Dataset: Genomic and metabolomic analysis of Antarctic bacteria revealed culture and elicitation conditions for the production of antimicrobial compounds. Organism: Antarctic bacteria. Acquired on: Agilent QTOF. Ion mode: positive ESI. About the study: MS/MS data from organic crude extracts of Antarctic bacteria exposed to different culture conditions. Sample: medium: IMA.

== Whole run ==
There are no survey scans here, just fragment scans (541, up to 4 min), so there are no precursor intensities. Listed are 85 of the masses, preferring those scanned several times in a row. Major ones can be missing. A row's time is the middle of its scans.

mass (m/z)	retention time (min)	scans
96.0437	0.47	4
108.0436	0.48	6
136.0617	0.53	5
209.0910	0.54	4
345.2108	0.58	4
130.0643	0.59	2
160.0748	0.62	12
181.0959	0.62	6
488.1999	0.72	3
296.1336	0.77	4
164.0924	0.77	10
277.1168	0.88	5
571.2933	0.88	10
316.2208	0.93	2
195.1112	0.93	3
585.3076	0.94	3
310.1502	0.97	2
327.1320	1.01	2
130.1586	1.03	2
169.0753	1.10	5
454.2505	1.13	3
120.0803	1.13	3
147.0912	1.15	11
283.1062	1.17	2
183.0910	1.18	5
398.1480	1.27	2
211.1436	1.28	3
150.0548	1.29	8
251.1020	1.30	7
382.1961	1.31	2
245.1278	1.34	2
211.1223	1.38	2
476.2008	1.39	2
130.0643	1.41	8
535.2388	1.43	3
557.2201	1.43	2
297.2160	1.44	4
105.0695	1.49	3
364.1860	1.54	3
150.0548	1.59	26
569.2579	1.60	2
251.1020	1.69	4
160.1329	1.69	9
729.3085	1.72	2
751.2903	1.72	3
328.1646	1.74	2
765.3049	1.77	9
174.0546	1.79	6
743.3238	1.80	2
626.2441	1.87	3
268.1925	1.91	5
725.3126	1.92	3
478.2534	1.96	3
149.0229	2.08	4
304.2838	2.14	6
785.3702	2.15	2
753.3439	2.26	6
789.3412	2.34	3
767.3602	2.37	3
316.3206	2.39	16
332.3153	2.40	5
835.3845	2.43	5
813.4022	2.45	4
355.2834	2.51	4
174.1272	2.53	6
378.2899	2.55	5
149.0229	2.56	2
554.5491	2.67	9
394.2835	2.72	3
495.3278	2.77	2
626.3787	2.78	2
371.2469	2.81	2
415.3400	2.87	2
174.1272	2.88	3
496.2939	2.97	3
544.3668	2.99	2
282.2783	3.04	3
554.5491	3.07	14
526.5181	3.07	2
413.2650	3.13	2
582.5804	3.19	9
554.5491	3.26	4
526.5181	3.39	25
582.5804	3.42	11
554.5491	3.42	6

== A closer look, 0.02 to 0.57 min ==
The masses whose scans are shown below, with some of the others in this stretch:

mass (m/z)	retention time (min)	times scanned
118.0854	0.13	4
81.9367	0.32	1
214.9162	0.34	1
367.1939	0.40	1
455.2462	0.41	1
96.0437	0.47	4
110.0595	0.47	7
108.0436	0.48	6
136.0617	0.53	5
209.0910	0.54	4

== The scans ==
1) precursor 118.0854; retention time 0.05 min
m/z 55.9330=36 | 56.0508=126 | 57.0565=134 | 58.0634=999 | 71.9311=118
The ion is C5H12NO2+.
Peak formulas, by exact mass:
- m/z 58.0634 C3H8N+ loss of C2H4O2
- m/z 56.0508 C3H6N+ loss of C2H6O2

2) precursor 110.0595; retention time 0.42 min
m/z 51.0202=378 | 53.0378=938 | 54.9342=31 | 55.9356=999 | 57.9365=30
The ion is C6H8NO+. Some main peaks are unassigned, so the spectrum may be mixed.

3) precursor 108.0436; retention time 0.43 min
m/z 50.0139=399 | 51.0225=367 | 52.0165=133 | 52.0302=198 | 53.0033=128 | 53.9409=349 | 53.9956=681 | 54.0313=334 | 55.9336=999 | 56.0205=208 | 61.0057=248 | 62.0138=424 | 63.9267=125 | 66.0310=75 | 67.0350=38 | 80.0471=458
Best ion formula, uncertain: C6H6NO+.

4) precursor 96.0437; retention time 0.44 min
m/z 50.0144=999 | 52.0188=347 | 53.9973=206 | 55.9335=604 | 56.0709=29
Likely formula C5H5NO ([M+H]+, ion C5H6NO+).
Peak formulas, by exact mass:
- m/z 53.9973 C2NO+ loss of C3H6
- m/z 52.0188 C3H2N+ loss of C2H4O
Chance of each structure for C5H5NO [M+H]+:
- 2-Pyridone, O=c1cccc[nH]1, p=0.44
- pyran-4-imine, N=c1ccocc1, p=0.17
- 3-hydroxypyridine, Oc1cccnc1, p=0.07
- 4-Pyridinol, O=c1cc[nH]cc1, p=0.07
- not listed, p=0.25

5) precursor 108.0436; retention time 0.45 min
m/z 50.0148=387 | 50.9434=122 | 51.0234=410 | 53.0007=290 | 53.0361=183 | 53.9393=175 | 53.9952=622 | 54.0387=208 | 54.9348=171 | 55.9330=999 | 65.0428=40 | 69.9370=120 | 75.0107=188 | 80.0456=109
The ion is C6H6NO+. A better scan would help confirm this. Some main peaks are unassigned, so the spectrum may be mixed.

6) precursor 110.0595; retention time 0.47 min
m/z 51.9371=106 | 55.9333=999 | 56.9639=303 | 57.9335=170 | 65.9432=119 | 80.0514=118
Best ion formula, uncertain: C6H8NO+. Some main peaks are unassigned, so the spectrum may be mixed.

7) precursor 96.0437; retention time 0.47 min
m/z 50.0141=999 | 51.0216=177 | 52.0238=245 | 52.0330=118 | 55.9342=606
Best ion formula, uncertain: C5H6NO+.
Peak formulas, by exact mass:
- m/z 51.0216 C4H3+ loss of CH3NO

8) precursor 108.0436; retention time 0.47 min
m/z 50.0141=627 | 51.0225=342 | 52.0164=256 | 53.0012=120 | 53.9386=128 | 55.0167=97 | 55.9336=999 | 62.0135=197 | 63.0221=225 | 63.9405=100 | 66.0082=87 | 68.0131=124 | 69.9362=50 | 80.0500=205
Likely formula C6H5NO ([M+H]+, ion C6H6NO+).
Peak formulas, by exact mass:
- m/z 80.0500 C5H6N+ loss of CO
- m/z 68.0131 C3H2NO+ loss of C3H4
- m/z 63.0221 C5H3+ loss of CH3NO
- m/z 55.0167 C3H3O+ loss of C3H3N
- m/z 53.0012 C3HO+ loss of C3H5N
- m/z 52.0164 C3H2N+ loss of C3H4O
- m/z 51.0225 C4H3+ loss of C2H3NO

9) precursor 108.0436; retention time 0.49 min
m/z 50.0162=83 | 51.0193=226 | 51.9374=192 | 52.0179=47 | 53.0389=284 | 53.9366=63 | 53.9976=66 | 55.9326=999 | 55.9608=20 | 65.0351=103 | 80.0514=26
The ion is C6H6NO+. A better scan would help confirm this. Some main peaks are unassigned, so the spectrum may be mixed.

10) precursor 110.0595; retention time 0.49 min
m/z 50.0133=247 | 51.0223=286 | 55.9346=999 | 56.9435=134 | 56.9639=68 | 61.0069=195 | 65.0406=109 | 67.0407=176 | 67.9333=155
Likely formula C6H7NO ([M+H]+, ion C6H8NO+). Some main peaks are unassigned, so the spectrum may be mixed.

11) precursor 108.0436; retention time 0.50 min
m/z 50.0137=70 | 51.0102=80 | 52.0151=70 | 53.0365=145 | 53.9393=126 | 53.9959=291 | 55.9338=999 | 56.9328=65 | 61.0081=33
The ion is C6H6NO+. A better scan would help confirm this. Some main peaks are unassigned, so the spectrum may be mixed.

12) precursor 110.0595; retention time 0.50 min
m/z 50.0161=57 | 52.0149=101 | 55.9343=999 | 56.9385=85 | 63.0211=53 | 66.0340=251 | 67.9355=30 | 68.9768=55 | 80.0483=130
Likely formula C6H7NO ([M+H]+, ion C6H8NO+). Some main peaks are unassigned, so the spectrum may be mixed.

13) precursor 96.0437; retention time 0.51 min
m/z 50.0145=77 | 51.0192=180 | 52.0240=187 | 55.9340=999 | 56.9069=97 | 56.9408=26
Best ion formula, uncertain: C5H6NO+. A better scan would help confirm this. Some main peaks are unassigned, so the spectrum may be mixed.

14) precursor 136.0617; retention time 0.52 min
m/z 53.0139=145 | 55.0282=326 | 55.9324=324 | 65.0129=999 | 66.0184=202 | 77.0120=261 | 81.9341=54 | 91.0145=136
The ion is C5H6N5+.
Peak formulas, by exact mass:
- m/z 77.0120 C4HN2+ loss of CH5N3
- m/z 65.0129 C3HN2+ loss of C2H5N3
- m/z 55.0282 C2H3N2+ loss of C3H3N3
- m/z 53.0139 C2HN2+ loss of C3H5N3

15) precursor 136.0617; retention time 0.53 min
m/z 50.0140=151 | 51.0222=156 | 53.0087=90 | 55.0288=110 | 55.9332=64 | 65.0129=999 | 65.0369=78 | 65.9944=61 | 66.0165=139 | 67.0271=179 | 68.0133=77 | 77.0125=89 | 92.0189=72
The ion is C5H6N5+.
Peak formulas, by exact mass:
- m/z 77.0125 C4HN2+ loss of CH5N3
- m/z 65.0129 C3HN2+ loss of C2H5N3
- m/z 55.0288 C2H3N2+ loss of C3H3N3

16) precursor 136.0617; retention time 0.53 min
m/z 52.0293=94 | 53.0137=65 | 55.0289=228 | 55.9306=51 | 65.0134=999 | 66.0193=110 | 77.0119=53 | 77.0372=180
The ion is C5H6N5+.
Peak formulas, by exact mass:
- m/z 77.0119 C4HN2+ loss of CH5N3
- m/z 65.0134 C3HN2+ loss of C2H5N3
- m/z 55.0289 C2H3N2+ loss of C3H3N3
- m/z 53.0137 C2HN2+ loss of C3H5N3

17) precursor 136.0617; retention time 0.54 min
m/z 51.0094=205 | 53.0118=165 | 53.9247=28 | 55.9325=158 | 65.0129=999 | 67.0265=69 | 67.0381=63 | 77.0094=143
The ion is C5H6N5+.
Peak formulas, by exact mass:
- m/z 65.0129 C3HN2+ loss of C2H5N3
- m/z 53.0118 C2HN2+ loss of C3H5N3

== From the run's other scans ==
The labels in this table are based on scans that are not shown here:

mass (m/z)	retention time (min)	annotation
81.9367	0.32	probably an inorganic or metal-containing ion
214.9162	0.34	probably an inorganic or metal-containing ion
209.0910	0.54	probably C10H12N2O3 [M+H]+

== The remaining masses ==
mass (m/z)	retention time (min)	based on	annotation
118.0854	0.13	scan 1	C5H12NO2+
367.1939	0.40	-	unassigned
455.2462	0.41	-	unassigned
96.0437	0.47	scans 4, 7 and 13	probably C5H5NO [M+H]+
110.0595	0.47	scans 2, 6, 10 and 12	probably C6H7NO [M+H]+ (the spectrum may be mixed)
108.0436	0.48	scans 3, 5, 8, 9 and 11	probably C6H5NO [M+H]+
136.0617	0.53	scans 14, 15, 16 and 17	C5H6N5+